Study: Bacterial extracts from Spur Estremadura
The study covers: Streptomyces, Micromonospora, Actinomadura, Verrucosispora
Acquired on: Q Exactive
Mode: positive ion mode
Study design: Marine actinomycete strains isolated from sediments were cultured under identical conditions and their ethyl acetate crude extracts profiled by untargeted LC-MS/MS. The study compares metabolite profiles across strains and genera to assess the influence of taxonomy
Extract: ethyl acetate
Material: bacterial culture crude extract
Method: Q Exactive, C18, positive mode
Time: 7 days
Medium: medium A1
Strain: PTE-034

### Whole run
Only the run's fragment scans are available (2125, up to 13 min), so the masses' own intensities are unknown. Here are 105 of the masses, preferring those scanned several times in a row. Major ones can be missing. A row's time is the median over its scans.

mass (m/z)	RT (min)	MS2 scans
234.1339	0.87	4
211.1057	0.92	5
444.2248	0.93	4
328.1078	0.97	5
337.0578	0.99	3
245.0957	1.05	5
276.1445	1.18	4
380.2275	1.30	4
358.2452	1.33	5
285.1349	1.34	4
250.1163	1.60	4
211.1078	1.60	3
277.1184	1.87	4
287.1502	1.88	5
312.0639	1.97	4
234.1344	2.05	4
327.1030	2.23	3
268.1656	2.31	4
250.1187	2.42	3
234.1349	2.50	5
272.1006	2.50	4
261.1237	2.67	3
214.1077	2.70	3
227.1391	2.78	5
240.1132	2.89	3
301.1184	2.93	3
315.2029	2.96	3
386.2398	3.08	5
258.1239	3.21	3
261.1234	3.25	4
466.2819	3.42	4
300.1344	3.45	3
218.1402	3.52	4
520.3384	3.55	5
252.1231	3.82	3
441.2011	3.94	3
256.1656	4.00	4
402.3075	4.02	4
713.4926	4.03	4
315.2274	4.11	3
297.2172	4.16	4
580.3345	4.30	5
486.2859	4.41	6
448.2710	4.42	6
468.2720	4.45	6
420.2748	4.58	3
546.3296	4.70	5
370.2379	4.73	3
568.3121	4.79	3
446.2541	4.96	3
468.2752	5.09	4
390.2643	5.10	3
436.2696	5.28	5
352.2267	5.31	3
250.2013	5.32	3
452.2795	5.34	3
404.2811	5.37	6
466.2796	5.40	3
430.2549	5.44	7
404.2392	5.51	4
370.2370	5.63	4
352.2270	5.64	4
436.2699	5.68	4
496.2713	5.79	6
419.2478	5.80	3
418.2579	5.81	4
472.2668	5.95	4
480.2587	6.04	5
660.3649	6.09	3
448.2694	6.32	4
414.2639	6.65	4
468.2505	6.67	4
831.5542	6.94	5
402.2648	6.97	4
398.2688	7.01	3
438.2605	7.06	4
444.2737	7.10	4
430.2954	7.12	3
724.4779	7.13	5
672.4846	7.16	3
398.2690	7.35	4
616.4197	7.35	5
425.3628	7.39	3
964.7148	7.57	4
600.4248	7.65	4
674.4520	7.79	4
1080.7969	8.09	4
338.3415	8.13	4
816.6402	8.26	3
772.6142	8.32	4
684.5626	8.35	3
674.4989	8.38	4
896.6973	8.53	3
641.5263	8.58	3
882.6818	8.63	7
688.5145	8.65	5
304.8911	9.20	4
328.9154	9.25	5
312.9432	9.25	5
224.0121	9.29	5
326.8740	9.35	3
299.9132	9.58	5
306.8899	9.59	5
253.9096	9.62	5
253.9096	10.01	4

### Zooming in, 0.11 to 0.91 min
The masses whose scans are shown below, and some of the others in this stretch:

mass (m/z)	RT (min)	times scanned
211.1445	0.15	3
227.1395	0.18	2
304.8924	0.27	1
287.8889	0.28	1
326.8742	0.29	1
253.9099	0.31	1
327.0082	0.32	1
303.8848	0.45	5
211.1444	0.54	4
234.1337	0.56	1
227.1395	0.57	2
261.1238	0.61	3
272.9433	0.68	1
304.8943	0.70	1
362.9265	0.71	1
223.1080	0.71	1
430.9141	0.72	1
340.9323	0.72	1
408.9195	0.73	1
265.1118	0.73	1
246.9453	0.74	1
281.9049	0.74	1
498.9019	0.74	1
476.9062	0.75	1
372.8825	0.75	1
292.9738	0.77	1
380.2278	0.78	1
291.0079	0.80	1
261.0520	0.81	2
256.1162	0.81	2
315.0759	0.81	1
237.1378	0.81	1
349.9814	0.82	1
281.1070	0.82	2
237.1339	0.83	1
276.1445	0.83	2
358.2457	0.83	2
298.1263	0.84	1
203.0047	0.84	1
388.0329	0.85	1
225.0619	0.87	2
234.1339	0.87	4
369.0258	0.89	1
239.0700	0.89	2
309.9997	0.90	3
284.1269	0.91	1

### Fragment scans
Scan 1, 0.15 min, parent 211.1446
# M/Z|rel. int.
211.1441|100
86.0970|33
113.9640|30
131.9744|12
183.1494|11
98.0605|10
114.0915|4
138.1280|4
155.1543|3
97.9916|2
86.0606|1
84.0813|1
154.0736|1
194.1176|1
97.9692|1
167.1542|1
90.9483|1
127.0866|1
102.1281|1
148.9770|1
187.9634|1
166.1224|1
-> Ion C11H19N2O2+, likely [M+H]+ of C11H18N2O2; structure open. Estimated probability 0.92. Likely class: Carboxylic acids and derivatives.
Annotated peaks:
86.0606 C4H8NO+ loss of C7H11NO
86.0970 C5H12N+ loss of C6H7NO2
98.0605 C5H8NO+ loss of C6H11NO
114.0915 C6H12NO+ loss of C5H7NO
138.1280 C9H16N+ loss of C2H3NO2
155.1543 C9H19N2+ loss of C2O2
183.1494 C10H19N2O+ loss of CO
211.1441 precursor

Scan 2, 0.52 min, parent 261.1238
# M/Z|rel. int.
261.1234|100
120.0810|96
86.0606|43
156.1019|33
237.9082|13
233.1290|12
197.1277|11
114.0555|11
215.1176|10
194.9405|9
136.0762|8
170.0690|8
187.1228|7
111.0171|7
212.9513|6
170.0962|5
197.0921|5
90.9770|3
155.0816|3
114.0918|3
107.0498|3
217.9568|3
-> Ion C14H17N2O3+, likely [M+H]+ of C14H16N2O3; structure open. Estimated probability 0.96. Likely class: Carboxylic acids and derivatives.
Annotated peaks:
86.0606 C4H8NO+ loss of C10H9NO2
114.0555 C5H8NO2+ loss of C9H9NO
120.0810 C8H10N+ loss of C6H7NO3
136.0762 C8H10NO+ loss of C6H7NO2
156.1019 C8H14NO2+ loss of C6H3NO
170.0962 C12H12N+ loss of C2H5NO3
187.1228 C12H15N2+ loss of C2H2O3
197.0921 C9H13N2O3+ loss of C5H4
215.1176 C13H15N2O+ loss of CH2O2
233.1290 C13H17N2O2+ loss of CO
261.1234 precursor
Ranked candidates for C14H16N2O3 [M+H]+:
cyclo(-L-Phe-D-6-Hyp), O=C1C(Cc2ccccc2)N=C(O)C2(O)CCCN12: 0.19
cyclo(Phe-4-Hyp), O=C1C(Cc2ccccc2)N=C(O)C2CC(O)CN12: 0.19
3S-hydroxylcyclo(S-Pro-S-Phe), O=C1NC(Cc2ccccc2)C(=O)N2C(O)CCC12: 0.03
something else: 0.59

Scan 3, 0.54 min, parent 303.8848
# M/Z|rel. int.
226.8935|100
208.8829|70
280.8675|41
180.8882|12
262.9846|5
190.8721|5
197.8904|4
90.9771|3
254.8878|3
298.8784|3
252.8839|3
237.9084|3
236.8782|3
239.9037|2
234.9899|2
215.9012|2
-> Likely inorganic or metal-containing ion. Estimated probability 0.80.

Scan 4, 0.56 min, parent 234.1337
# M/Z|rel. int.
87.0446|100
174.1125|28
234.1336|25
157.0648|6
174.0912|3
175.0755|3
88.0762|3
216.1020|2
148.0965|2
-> [M+H]+ of C10H19NO5; best candidate, uncertain: 2-[2-acetyloxyethyl(2-hydroxyethyl)amino]ethyl acetate, CC(=O)OCCN(CCO)CCOC(C)=O. Estimated probability 0.64. Likely class: Carboxylic acids and derivatives.
Annotated peaks:
87.0446 C4H7O2+ loss of C6H13NO3
174.1125 C8H16NO3+ loss of C2H4O2
234.1336 precursor
Ranked candidates for C10H19NO5 [M+H]+:
2-[2-acetyloxyethyl(2-hydroxyethyl)amino]ethyl acetate, CC(=O)OCCN(CCO)CCOC(C)=O: 0.64
something else: 0.36

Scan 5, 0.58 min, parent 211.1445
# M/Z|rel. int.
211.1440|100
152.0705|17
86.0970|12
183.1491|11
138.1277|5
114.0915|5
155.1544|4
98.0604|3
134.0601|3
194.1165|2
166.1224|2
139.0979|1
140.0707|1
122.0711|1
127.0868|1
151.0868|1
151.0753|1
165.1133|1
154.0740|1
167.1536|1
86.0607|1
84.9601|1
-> The ion is C11H19N2O2+. Estimated probability 1.00. Likely class: Carboxylic acids and derivatives.
Annotated peaks:
86.0607 C4H8NO+ loss of C7H11NO
86.0970 C5H12N+ loss of C6H7NO2
98.0604 C5H8NO+ loss of C6H11NO
114.0915 C6H12NO+ loss of C5H7NO
127.0868 C6H11N2O+ loss of C5H8O
134.0601 C8H8NO+
138.1277 C9H16N+ loss of C2H3NO2
140.0707 C7H10NO2+ loss of C4H9N
151.0753 C9H11O2+ loss of C2H8N2
151.0868 C8H11N2O+ loss of C3H8O
152.0705 C8H10NO2+ loss of C3H9N
155.1544 C9H19N2+ loss of C2O2
166.1224 C10H16NO+ loss of CH3NO
167.1536 C10H19N2+ loss of CO2
183.1491 C10H19N2O+ loss of CO
211.1440 precursor

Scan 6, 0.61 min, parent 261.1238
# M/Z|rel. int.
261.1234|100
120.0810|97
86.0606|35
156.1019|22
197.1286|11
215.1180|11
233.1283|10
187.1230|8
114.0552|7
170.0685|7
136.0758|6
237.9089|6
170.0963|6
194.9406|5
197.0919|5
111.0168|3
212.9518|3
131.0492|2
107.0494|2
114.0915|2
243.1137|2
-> [M+H]+ of C14H16N2O3; probably cyclo(-L-Phe-D-6-Hyp), O=C1C(Cc2ccccc2)N=C(O)C2(O)CCCN12 or a near isomer. Estimated probability 0.72. Likely class: Carboxylic acids and derivatives.
Annotated peaks:
86.0606 C4H8NO+ loss of C10H9NO2
114.0552 C5H8NO2+ loss of C9H9NO
120.0810 C8H10N+ loss of C6H7NO3
136.0758 C8H10NO+ loss of C6H7NO2
156.1019 C8H14NO2+ loss of C6H3NO
170.0963 C12H12N+ loss of C2H5NO3
187.1230 C12H15N2+ loss of C2H2O3
197.0919 C9H13N2O3+ loss of C5H4
215.1180 C13H15N2O+ loss of CH2O2
233.1283 C13H17N2O2+ loss of CO
261.1234 precursor

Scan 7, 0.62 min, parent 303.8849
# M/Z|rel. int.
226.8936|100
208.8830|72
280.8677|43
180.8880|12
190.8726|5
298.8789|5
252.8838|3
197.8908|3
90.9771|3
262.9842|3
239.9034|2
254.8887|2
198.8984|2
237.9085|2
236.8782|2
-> Likely inorganic or metal-containing ion. Estimated probability 0.80.

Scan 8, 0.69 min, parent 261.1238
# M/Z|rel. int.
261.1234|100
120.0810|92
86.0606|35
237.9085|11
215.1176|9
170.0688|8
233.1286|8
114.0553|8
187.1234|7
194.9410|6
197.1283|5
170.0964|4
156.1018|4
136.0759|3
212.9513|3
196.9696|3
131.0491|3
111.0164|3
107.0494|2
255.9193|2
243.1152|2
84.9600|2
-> [M+H]+ of C14H16N2O3; probably cyclo(-L-Phe-D-6-Hyp), O=C1C(Cc2ccccc2)N=C(O)C2(O)CCCN12 or a near isomer. Estimated probability 0.72. Likely class: Carboxylic acids and derivatives.
Annotated peaks:
86.0606 C4H8NO+ loss of C10H9NO2
114.0553 C5H8NO2+ loss of C9H9NO
120.0810 C8H10N+ loss of C6H7NO3
156.1018 C8H14NO2+ loss of C6H3NO
170.0964 C12H12N+ loss of C2H5NO3
187.1234 C12H15N2+ loss of C2H2O3
215.1176 C13H15N2O+ loss of CH2O2
233.1286 C13H17N2O2+ loss of CO
261.1234 precursor

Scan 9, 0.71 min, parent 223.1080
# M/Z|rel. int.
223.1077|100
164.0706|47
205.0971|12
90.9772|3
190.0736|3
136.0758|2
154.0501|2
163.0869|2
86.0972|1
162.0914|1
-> Ion C11H15N2O3+, likely [M+H]+ of C11H14N2O3; structure open. Estimated probability 0.93.
Annotated peaks:
136.0758 C8H10NO+ loss of C3H5NO2
164.0706 C9H10NO2+ loss of C2H5NO
205.0971 C11H13N2O2+ loss of H2O
223.1077 precursor

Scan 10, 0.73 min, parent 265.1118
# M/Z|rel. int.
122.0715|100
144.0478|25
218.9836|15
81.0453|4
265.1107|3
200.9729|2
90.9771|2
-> The ion is C12H17N4OS+. Estimated probability 1.00. Likely class: Diazines.
Annotated peaks:
81.0453 C4H5N2+ loss of C8H12N2OS
122.0715 C6H8N3+ loss of C6H9NOS
144.0478 C6H10NOS+ loss of C6H7N3
265.1107 precursor

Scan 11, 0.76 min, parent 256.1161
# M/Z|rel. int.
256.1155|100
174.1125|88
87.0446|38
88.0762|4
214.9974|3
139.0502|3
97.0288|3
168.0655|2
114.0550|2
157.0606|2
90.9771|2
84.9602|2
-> [M+Na]+ of C10H19NO5, probably 2-[2-acetyloxyethyl(2-hydroxyethyl)amino]ethyl acetate, CC(=O)OCCN(CCO)CCOC(C)=O. Estimated probability 0.78.
Annotated peaks:
87.0446 C4H7O2+ (*CCOC(C)=O)
88.0762 C4H10NO+ loss of C6H9NaO4
174.1125 C8H16NO3+ (*CCN(CCO)CCOC(C)=O)
256.1155 precursor
Ranked candidates for C10H19NO5 [M+Na]+:
2-[2-acetyloxyethyl(2-hydroxyethyl)amino]ethyl acetate, CC(=O)OCCN(CCO)CCOC(C)=O: 0.78
something else: 0.22

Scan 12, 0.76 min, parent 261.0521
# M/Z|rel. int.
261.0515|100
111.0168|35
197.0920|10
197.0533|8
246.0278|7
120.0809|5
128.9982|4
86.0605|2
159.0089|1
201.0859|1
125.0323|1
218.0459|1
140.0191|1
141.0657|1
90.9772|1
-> Ion C7H14N2NaO5S+, likely [M+Na]+ of C7H14N2O5S; structure open. This ion alone may not settle the call. Estimated probability 0.73.
Annotated peaks:
86.0605 C4H8NO+ loss of C3H6NNaO4S
111.0168 C2H4N2NaO2+ loss of C5H10O3S
128.9982 C3H6NaO2S+ loss of C4H8N2O3
159.0089 C4H8NaO3S+ loss of C3H6N2O2
197.0533 C6H10N2NaO4+ loss of CH4OS
201.0859 C6H14N2NaO4+ loss of COS
261.0515 precursor

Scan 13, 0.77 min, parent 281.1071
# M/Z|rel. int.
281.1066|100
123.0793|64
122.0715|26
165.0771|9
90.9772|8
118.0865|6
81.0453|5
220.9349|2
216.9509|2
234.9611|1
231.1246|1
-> Ion C12H17N4O2S+, likely [M+H]+ of C12H16N4O2S; structure open. Estimated probability 0.75.
Annotated peaks:
81.0453 C4H5N2+
118.0865 C5H12NO2+ loss of C7H5N3S
122.0715 C6H8N3+ loss of C6H9NO2S
123.0793 C6H9N3+•
165.0771 C7H9N4O+ loss of C5H8OS
281.1066 precursor
Ranked candidates:
Cc1ncc(Cn2c(C)c(CCO)sc2=O)c(N)n1 as [M+H]+: 0.44
Cc1ncc(C[n+]2csc(CCOO)c2C)c(N)n1 as [M]+: 0.17
something else: 0.39

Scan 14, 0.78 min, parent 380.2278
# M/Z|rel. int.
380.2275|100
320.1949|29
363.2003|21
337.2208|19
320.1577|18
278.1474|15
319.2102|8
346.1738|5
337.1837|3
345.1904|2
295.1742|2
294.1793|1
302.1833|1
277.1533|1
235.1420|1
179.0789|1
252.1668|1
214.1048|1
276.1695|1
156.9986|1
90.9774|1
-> Ion C16H31N5NaO4+, likely [M+Na]+ of C16H31N5O4; structure open. Estimated probability 0.92.
Annotated peaks:
278.1474 C12H21N3NaO3+ loss of C4H10N2O
294.1793 C13H25N3NaO3+ loss of C3H6N2O
295.1742 C12H24N4NaO3+ loss of C4H7NO
319.2102 C15H28N4NaO2+ loss of CH3NO2
320.1577 C14H23N3NaO4+ loss of C2H8N2
320.1949 C15H27N3NaO3+ loss of CH4N2O
337.1837 C14H26N4NaO4+ loss of C2H5N
337.2208 C15H30N4NaO3+ loss of HNCO
363.2003 C16H28N4NaO4+ loss of NH3
380.2275 precursor

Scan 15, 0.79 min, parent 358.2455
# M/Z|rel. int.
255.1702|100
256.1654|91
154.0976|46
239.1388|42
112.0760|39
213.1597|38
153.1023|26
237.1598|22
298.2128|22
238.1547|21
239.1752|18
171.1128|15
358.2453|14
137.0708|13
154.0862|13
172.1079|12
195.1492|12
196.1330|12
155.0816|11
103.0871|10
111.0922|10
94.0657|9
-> Comes out with scan 14, and the two masses fit one molecule, C16H31N5O4, as [M+Na]+ there and [M+H]+ here. The ion is then C16H32N5O4+.
Annotated peaks:
94.0657 C6H8N+
103.0871 C4H11N2O+
111.0922 C6H11N2+
112.0760 C6H10NO+
137.0708 C7H9N2O+
153.1023 C8H13N2O+
154.0862 C8H12NO2+
154.0976 C7H12N3O+
155.0816 C7H11N2O2+
171.1128 C8H15N2O2+ loss of C8H17N3O2
172.1079 C7H14N3O2+ loss of C9H18N2O2
195.1492 C11H19N2O+ loss of C5H13N3O3
196.1330 C11H18NO2+ loss of C5H14N4O2
213.1597 C11H21N2O2+ loss of C5H11N3O2
237.1598 C13H21N2O2+ loss of C3H11N3O2
238.1547 C12H20N3O2+ loss of C4H12N2O2
239.1388 C12H19N2O3+ loss of C4H13N3O
239.1752 C13H23N2O2+ loss of C3H9N3O2
255.1702 C13H23N2O3+ loss of C3H9N3O
256.1654 C12H22N3O3+ loss of C4H10N2O
298.2128 C15H28N3O3+ loss of CH4N2O
358.2453 precursor

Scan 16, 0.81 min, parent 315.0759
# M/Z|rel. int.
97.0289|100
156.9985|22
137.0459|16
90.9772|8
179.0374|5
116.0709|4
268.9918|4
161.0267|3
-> The ion is C11H15N4O5S+. Estimated probability 0.96. Likely class: 5'-deoxyribonucleosides.
Annotated peaks:
97.0289 C5H5O2+
137.0459 C5H5N4O+ loss of C6H10O4S
179.0374 C6H11O4S+ loss of C5H4N4O

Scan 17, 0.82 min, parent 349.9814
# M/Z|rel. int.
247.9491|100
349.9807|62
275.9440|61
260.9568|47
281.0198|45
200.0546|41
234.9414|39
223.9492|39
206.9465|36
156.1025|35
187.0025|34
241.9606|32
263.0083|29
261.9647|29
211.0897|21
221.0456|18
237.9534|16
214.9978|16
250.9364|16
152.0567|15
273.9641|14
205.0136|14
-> Likely inorganic or metal-containing ion. Estimated probability 0.80.

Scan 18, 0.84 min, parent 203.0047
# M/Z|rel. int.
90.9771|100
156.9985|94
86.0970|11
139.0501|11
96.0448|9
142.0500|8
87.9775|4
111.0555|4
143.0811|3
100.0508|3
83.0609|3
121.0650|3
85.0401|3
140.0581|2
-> Losses from the precursor: CH2O2 to 156.9985. No confident formula. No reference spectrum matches.

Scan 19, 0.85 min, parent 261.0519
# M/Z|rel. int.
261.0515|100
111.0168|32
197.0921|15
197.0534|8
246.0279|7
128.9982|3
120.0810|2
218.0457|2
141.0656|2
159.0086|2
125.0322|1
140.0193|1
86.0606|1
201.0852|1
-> Ion C7H14N2NaO5S+, likely [M+Na]+ of C7H14N2O5S; structure open. This ion alone may not settle the call. Estimated probability 0.77.
Annotated peaks:
111.0168 C2H4N2NaO2+ loss of C5H10O3S
125.0322 C3H6N2NaO2+ loss of C4H8O3S
128.9982 C3H6NaO2S+ loss of C4H8N2O3
141.0656 C6H9N2O2+
159.0086 C4H8NaO3S+ loss of C3H6N2O2
197.0534 C6H10N2NaO4+ loss of CH4OS
218.0457 C6H13NNaO4S+ loss of HNCO
261.0515 precursor

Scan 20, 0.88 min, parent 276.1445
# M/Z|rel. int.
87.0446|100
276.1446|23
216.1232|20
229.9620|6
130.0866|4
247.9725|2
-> [M+H]+ of C12H21NO6, probably 2-[bis(2-acetyloxyethyl)amino]ethyl acetate, CC(=O)OCCN(CCOC(C)=O)CCOC(C)=O. Estimated probability 0.75. Likely class: Carboxylic acids and derivatives.
Annotated peaks:
87.0446 C4H7O2+ (*CCOC(C)=O)
216.1232 C10H18NO4+ (*CCN(CCOC(C)=O)CCOC(C)=O)
276.1446 precursor
Ranked candidates for C12H21NO6 [M+H]+:
2-[bis(2-acetyloxyethyl)amino]ethyl acetate, CC(=O)OCCN(CCOC(C)=O)CCOC(C)=O: 0.75
something else: 0.25

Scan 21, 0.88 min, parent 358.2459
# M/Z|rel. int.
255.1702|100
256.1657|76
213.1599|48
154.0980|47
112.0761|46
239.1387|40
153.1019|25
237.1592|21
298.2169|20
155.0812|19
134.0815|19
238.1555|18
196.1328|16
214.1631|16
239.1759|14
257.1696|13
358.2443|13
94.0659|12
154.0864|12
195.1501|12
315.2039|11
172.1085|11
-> Appears at about the same time as scan 14, and the two masses fit one molecule, C16H31N5O4, as [M+Na]+ there and [M+H]+ here. That would make the ion C16H32N5O4+.
Annotated peaks:
94.0659 C6H8N+
112.0761 C6H10NO+
134.0815 C5H12NO3+
153.1019 C8H13N2O+
154.0864 C8H12NO2+
154.0980 C7H12N3O+
155.0812 C7H11N2O2+
172.1085 C7H14N3O2+ loss of C9H18N2O2
195.1501 C11H19N2O+ loss of C5H13N3O3
196.1328 C11H18NO2+ loss of C5H14N4O2
213.1599 C11H21N2O2+ loss of C5H11N3O2
237.1592 C13H21N2O2+ loss of C3H11N3O2
238.1555 C12H20N3O2+ loss of C4H12N2O2
239.1387 C12H19N2O3+ loss of C4H13N3O
239.1759 C13H23N2O2+ loss of C3H9N3O2
255.1702 C13H23N2O3+ loss of C3H9N3O
256.1657 C12H22N3O3+ loss of C4H10N2O
315.2039 C14H27N4O4+ loss of C2H5N
358.2443 precursor

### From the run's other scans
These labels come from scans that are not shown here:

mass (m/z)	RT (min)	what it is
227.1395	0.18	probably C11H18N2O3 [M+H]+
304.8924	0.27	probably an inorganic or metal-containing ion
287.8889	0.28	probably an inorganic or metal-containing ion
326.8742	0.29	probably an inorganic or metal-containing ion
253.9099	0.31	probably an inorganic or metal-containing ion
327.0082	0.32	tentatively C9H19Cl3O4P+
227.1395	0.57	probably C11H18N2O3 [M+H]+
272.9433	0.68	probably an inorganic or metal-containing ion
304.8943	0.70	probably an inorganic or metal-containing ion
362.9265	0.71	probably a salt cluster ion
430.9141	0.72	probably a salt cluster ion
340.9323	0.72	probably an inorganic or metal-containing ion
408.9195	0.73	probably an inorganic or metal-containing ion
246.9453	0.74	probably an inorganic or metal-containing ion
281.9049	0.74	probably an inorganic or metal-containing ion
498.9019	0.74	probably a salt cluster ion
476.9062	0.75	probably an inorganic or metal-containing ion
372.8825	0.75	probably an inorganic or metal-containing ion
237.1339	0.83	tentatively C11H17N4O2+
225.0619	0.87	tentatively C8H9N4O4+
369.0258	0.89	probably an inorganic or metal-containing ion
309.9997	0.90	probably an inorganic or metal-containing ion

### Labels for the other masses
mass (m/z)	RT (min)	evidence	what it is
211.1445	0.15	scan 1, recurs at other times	probably C11H18N2O2 [M+H]+ (perhaps background, or a peak's tail)
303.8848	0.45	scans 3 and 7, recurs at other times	probably an inorganic or metal-containing ion (perhaps background, or a peak's tail)
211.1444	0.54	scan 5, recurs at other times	C11H19N2O2+ (perhaps background, or a peak's tail)
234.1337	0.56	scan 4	tentatively 2-[2-acetyloxyethyl(2-hydroxyethyl)amino]ethyl acetate, C10H19NO5 [M+H]+
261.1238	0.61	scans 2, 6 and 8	likely cyclo(-L-Phe-D-6-Hyp) or an isomer, C14H16N2O3 [M+H]+
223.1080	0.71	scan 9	probably C11H14N2O3 [M+H]+
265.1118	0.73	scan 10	C12H17N4OS+
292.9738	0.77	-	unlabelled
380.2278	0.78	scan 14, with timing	probably [M+Na]+ of the molecule that gives 358.2457 (C16H31N5O4)
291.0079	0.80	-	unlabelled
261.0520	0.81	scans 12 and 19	probably C7H14N2O5S [M+Na]+
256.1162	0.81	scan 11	likely 2-[2-acetyloxyethyl(2-hydroxyethyl)amino]ethyl acetate, C10H19NO5 [M+Na]+
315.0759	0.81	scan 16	C11H15N4O5S+
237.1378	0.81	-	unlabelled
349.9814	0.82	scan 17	probably an inorganic or metal-containing ion
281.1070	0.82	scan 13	probably C12H16N4O2S [M+H]+
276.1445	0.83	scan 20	likely 2-[bis(2-acetyloxyethyl)amino]ethyl acetate, C12H21NO6 [M+H]+, usually a lab contaminant
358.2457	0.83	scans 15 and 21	probably C16H31N5O4 [M+H]+
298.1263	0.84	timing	probably [M+Na]+ of the molecule that gives 276.1445 (likely 2-[bis(2-acetyloxyethyl)amino]ethyl acetate), usually a lab contaminant
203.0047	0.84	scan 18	unlabelled
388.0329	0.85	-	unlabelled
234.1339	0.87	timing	probably [M+H]+ of the molecule that gives 256.1162 (C10H19NO5)
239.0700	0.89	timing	probably [M+H]+ of the molecule that gives 261.0520 (C7H14N2O5S)
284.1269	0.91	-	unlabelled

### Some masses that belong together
- At 0.81 min, 2 masses probably come from one molecule, C7H14N2O5S: 261.0520 [M+Na]+ and 239.0700 [M+H]+.
- At 0.81 min, 2 masses probably come from one molecule, likely 2-[2-acetyloxyethyl(2-hydroxyethyl)amino]ethyl acetate (C10H19NO5): 256.1162 [M+Na]+ and 234.1339 [M+H]+.
- At 0.83 min, 2 masses probably come from one molecule, likely 2-[bis(2-acetyloxyethyl)amino]ethyl acetate (C12H21NO6), usually a lab contaminant: 276.1445 [M+H]+ and 298.1263 [M+Na]+.
- At 0.83 min, 2 masses probably come from one molecule, C16H31N5O4: 358.2457 [M+H]+ and 380.2278 [M+Na]+.